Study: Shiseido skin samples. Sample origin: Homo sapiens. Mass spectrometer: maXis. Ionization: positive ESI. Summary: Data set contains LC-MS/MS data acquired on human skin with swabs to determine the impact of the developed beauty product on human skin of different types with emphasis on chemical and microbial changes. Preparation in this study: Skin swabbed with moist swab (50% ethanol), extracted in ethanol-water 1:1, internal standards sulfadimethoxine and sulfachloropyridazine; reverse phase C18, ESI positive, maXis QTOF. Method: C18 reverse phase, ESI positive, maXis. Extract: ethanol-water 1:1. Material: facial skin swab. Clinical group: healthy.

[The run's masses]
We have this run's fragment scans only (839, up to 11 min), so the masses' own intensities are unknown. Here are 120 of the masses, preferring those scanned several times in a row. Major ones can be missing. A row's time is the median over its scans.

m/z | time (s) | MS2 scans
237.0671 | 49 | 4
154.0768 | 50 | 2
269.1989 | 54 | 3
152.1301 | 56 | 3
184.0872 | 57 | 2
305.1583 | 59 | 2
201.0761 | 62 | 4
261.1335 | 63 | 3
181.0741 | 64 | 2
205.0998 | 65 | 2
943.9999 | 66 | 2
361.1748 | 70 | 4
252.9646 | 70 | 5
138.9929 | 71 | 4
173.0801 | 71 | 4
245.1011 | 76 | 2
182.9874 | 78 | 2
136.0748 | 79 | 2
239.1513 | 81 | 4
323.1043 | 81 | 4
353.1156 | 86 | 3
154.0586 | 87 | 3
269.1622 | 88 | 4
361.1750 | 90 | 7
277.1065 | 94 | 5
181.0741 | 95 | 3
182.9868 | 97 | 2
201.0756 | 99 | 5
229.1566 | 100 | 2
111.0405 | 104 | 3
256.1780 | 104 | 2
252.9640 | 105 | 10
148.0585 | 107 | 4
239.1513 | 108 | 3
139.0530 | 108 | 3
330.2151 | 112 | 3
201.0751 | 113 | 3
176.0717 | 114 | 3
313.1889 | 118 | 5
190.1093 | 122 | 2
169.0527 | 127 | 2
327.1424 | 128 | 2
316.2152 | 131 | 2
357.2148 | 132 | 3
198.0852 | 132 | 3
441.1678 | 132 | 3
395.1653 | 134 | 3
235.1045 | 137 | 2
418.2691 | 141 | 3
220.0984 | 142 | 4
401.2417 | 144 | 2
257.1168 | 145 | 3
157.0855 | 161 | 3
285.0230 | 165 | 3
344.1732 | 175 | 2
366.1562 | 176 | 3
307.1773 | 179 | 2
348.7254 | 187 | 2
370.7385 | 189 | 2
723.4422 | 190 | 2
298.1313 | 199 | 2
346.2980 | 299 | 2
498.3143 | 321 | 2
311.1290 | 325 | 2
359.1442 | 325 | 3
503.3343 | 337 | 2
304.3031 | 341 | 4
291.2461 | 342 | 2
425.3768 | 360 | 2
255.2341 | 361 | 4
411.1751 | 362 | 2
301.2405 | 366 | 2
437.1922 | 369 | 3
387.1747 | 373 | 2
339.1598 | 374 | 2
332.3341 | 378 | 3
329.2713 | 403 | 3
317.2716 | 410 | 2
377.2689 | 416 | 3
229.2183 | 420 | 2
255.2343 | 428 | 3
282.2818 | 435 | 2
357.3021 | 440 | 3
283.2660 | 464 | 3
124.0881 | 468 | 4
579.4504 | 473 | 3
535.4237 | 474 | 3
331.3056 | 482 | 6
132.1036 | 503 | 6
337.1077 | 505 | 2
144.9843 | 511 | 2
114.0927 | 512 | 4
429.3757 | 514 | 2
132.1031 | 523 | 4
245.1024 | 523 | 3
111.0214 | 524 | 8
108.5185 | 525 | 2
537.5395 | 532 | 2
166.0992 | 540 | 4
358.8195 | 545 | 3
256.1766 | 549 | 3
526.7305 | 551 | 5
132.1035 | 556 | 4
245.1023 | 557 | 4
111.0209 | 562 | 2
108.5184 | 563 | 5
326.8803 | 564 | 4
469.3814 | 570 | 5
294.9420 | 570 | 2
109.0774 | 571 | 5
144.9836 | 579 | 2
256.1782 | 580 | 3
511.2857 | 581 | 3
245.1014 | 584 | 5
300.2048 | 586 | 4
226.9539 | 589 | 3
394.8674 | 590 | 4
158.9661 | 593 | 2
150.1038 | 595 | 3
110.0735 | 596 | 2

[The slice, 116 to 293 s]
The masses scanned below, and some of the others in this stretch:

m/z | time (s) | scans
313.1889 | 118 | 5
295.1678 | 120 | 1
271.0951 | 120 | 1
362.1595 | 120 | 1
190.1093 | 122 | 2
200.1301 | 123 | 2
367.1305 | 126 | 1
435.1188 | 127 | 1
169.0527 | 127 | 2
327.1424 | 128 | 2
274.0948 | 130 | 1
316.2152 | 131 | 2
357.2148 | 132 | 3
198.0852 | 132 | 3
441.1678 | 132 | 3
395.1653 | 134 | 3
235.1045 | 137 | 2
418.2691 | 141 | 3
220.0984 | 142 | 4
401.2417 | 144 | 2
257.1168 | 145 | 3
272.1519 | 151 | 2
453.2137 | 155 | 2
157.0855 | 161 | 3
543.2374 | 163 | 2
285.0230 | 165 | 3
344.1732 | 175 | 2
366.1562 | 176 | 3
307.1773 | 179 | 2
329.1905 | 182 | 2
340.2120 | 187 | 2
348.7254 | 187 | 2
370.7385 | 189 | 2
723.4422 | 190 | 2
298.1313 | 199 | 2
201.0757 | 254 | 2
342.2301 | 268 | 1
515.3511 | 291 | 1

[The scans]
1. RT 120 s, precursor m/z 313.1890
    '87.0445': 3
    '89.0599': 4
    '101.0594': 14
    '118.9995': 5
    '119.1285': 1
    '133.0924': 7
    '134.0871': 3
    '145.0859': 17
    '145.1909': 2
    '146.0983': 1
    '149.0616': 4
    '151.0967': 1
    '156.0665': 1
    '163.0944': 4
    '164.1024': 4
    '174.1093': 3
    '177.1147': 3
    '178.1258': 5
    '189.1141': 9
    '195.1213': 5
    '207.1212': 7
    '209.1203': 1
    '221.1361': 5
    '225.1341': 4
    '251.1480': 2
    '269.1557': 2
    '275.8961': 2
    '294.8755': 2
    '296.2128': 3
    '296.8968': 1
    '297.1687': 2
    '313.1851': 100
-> Ion C13H29O8+, likely [M+H]+ of C13H28O8; structure open. This scan alone may not settle the call. (p = 0.83).
Peak assignments: m/z 87.0445 C4H7O2+; m/z 89.0599 C4H9O2+; m/z 101.0594 C5H9O2+; m/z 118.9995 C3H3O5+; m/z 145.0859 C7H13O3+; m/z 149.0616 C9H9O2+; m/z 151.0967 C6H15O4+; m/z 195.1213 C8H19O5+; m/z 207.1212 C9H19O5+; m/z 221.1361 C10H21O5+ (C3H8O3 lost); m/z 225.1341 C9H21O6+ (C4H8O2 lost); m/z 251.1480 C11H23O6+ (C2H6O2 lost); m/z 313.1851 precursor
Candidates for C13H28O8 [M+H]+, with the chance of each: OCCOCCOCCOCC(O)COCCOCCO (in silico) 8%; pentaerythritol ethoxylate (3/4 EO/OH), OCCOCC(COCCO)(COCCO)COCCO 5%; other 87%

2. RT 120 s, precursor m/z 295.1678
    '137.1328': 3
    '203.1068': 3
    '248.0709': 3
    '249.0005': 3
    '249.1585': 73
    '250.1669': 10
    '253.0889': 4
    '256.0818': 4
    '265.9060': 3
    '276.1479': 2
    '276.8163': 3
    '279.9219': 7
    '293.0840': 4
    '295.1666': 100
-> Ion C15H23N2O4+, likely [M+H]+ of C15H22N2O4; structure open. This scan alone may not settle the call. (p = 0.77).
Peak assignments: m/z 137.1328 C10H17+; m/z 203.1068 C13H15O2+ (C2H8N2O2 lost); m/z 249.1585 C14H21N2O2+ (CH2O2 lost); m/z 295.1666 precursor
Candidates for C15H22N2O4 [M+H]+, with the chance of each: H-Tyr-Leu-OH, CC(C)CC(NC(=O)C(N)Cc1ccc(O)cc1)C(=O)O 10%; other 90%

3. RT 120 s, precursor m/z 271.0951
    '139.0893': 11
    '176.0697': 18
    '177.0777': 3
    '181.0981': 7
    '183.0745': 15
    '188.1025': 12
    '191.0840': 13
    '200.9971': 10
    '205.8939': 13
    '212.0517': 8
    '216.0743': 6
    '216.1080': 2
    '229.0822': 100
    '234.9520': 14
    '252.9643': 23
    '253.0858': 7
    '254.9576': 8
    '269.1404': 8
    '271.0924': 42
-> Ion C11H15N2O6+, likely [M+H]+ of C11H14N2O6; structure open. This scan alone may not settle the call. (p = 0.79).
Peak assignments: m/z 176.0697 C10H10NO2+ (CH5NO4 lost); m/z 181.0981 C9H13N2O2+ (C2H2O4 lost); m/z 229.0822 C9H13N2O5+ (C2H2O lost); m/z 271.0924 precursor

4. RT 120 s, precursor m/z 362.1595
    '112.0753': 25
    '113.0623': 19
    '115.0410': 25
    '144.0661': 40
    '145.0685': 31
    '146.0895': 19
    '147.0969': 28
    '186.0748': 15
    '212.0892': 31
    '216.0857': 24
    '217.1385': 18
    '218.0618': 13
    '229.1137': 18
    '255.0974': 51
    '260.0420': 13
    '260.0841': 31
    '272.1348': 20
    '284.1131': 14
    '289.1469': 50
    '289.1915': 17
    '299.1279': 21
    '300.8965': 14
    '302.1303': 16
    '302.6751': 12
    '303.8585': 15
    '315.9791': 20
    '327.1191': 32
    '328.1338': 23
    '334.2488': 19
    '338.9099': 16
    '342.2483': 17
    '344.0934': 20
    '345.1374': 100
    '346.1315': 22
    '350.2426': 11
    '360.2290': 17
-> Best ion formula, uncertain: C19H24NO6+.

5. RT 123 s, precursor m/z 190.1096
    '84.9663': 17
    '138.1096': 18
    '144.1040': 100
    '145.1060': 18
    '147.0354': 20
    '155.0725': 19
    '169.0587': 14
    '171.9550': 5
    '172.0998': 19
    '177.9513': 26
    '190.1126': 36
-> Ion formula C8H16NO4+; adduct and structure open. This scan alone may not settle the call.

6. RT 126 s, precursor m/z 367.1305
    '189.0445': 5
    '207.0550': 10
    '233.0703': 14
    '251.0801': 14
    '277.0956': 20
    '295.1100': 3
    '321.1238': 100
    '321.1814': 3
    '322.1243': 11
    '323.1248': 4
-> Tentative formulas, best first: C18H18F3N2O3+ 0.10. Neutral losses: CH2O2 to 321.1238.

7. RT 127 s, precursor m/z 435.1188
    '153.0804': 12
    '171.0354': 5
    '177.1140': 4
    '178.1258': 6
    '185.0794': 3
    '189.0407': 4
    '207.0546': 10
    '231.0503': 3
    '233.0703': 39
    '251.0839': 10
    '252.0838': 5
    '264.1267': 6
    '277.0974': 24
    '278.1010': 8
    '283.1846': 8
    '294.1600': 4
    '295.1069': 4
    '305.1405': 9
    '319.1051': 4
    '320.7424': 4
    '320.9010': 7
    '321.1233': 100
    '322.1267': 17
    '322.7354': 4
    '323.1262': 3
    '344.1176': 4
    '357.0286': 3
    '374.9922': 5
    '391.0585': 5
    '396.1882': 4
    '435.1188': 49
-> Tentative formulas, best first: C15H23N4O9S+ 0.12.

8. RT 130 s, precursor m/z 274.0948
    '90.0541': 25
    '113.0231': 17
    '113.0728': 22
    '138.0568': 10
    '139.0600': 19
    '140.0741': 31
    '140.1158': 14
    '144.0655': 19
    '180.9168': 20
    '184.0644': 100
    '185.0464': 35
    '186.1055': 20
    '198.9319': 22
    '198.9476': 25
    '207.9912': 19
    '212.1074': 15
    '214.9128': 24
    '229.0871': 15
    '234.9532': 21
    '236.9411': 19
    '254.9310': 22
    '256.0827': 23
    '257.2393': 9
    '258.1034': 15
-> Tentative formulas, best first: C10H17N3O4P+ 0.30. Neutral losses: H2O to 256.0827. Fragments with one fitting formula: 113.0728 C5H9N2O+, 90.0541 C3H8NO2+.

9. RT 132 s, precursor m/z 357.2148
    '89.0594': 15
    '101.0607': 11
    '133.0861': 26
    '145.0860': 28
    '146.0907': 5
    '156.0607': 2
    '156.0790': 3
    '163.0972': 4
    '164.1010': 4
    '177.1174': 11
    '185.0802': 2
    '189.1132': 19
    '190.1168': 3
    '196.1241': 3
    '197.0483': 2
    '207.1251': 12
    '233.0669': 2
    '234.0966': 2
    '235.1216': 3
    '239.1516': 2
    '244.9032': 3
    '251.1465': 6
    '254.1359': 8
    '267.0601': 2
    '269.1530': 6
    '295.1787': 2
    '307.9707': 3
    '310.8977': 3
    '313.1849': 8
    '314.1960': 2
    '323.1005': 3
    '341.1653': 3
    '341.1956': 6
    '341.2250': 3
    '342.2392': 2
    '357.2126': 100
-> Ion C15H33O9+, likely [M+H]+ of C15H32O9; structure open. (p = 0.71).
Peak assignments: m/z 89.0594 C4H9O2+; m/z 101.0607 C5H9O2+; m/z 133.0861 C6H13O3+; m/z 145.0860 C7H13O3+; m/z 163.0972 C7H15O4+; m/z 185.0802 C9H13O4+; m/z 189.1132 C9H17O4+; m/z 207.1251 C9H19O5+; m/z 239.1516 C10H23O6+; m/z 251.1465 C11H23O6+; m/z 295.1787 C13H27O7+ (C2H6O2 lost); m/z 313.1849 C13H29O8+ (C2H4O lost); m/z 357.2126 precursor

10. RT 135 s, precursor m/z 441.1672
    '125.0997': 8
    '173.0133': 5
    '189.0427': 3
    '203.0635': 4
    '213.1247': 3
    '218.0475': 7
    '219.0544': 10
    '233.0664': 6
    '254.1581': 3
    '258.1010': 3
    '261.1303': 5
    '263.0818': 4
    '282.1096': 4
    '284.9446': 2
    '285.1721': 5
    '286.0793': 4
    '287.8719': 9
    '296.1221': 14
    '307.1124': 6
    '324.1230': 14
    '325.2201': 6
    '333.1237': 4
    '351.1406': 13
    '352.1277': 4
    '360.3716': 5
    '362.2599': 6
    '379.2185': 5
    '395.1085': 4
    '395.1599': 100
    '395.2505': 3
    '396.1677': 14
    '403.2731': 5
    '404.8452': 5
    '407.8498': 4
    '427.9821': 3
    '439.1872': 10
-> Tentative formulas, best first: C20H29N2O7S+ 0.12. Neutral losses: CH2O2 to 395.1599.

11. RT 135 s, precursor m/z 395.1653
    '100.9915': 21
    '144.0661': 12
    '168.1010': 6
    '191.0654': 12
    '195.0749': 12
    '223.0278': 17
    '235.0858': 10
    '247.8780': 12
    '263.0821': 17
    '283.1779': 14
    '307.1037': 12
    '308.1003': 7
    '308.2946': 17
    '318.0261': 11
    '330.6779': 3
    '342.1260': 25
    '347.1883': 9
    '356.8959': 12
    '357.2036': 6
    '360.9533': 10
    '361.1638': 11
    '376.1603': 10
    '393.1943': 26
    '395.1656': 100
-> Best ion formula, uncertain: C15H32KO9+. This ion alone may not settle the call. Much of the strong signal is not assigned to this ion.

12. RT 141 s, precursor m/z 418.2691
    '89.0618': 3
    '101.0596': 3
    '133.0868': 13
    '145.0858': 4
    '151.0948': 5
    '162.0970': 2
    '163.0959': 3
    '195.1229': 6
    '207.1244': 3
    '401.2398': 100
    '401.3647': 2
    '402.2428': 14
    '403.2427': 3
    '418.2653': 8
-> Ion C17H40NO10+, likely [M+NH4]+ of C17H36O10; structure open. (p = 0.85). Class: Glycerolipids.
Peak assignments: m/z 133.0868 C6H13O3+; m/z 145.0858 C7H13O3+; m/z 151.0948 C6H15O4+; m/z 195.1229 C8H19O5+; m/z 401.2398 C17H37O10+ (NH3 lost); m/z 418.2653 precursor
Candidates for C17H36O10 [M+NH4]+, with the chance of each: OCCOCCOCCOCCOCC(O)COCCOCCOCCO (in silico) 6%; OCCOCCOCCOCCOCCOCC(O)COCCOCCO (in silico) 5%; other 89%

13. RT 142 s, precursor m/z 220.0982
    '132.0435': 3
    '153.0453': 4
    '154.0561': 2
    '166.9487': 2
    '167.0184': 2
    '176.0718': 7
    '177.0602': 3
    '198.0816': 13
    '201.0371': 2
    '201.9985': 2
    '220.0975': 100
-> Best ion formula, uncertain: C12H14NO3+. This scan alone may not settle the call.

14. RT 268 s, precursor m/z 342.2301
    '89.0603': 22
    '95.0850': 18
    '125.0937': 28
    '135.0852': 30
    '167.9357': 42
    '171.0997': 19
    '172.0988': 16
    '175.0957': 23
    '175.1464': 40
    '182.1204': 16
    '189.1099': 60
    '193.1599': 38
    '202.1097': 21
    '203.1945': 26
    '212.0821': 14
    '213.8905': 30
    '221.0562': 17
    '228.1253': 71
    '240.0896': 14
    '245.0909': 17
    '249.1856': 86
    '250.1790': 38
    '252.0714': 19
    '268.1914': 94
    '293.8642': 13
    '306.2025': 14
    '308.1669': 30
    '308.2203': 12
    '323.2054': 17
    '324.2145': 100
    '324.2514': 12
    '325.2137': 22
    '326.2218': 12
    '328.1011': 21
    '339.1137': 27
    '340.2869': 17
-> Tentative formulas, best first: C18H32NO5+ 0.20. Fragments with one fitting formula: 89.0603 C4H9O2+. Often a marker: 89.0603 (polyethylene glycol unit); isomers are possible.

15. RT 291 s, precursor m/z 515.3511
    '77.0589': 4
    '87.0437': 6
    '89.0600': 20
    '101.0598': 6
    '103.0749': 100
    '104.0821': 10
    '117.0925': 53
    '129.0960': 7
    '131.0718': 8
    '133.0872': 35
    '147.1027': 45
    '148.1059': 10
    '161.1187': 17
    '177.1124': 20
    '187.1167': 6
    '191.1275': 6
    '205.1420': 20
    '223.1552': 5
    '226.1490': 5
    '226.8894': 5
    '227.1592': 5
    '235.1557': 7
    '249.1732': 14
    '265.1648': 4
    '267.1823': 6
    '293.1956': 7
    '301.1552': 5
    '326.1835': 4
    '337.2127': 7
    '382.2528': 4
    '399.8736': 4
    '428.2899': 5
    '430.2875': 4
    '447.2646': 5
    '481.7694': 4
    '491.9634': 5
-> Fragments with one fitting formula: 104.0821 C3H10N3O+, 89.0600 C4H9O2+, 87.0437 C4H7O2+. Often a marker: 89.0600 (polyethylene glycol unit); isomers are possible.

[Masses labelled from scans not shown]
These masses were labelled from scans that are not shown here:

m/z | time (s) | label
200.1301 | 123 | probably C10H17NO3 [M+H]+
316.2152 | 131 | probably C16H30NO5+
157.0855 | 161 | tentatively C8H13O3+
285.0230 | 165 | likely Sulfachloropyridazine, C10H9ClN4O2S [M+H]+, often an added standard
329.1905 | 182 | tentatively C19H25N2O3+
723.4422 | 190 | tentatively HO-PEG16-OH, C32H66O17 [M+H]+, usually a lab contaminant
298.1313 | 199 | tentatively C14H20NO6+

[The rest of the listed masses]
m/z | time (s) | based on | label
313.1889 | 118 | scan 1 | probably C13H28O8 [M+H]+
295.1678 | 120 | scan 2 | probably C15H22N2O4 [M+H]+
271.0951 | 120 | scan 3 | probably C11H14N2O6 [M+H]+
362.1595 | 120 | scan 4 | tentatively C19H24NO6+
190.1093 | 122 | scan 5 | probably C8H16NO4+
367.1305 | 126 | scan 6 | unknown
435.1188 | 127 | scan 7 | unknown
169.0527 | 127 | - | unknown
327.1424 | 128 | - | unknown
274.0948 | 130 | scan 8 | unknown
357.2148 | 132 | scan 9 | probably C15H32O9 [M+H]+
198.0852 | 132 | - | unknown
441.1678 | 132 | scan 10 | unknown
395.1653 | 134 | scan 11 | tentatively C15H32KO9+ (the spectrum may be mixed)
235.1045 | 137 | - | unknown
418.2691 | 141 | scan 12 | probably C17H36O10 [M+NH4]+
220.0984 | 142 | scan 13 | tentatively C12H14NO3+
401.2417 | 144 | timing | probably [M+H]+ of the molecule that gives 418.2691 (C17H36O10)
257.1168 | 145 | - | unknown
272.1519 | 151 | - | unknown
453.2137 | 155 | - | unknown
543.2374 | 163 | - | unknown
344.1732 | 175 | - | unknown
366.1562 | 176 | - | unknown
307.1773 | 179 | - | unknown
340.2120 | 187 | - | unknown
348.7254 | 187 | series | probably an ethoxylated polymer, in a series with steps of C2H4O
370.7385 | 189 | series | probably an ethoxylated polymer, in a series with steps of C2H4O
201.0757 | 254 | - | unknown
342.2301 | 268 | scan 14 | unknown
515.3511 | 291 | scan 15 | unknown

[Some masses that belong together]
- At 141 s, 2 masses probably come from one molecule, C17H36O10: 418.2691 [M+NH4]+ and 401.2417 [M+H]+.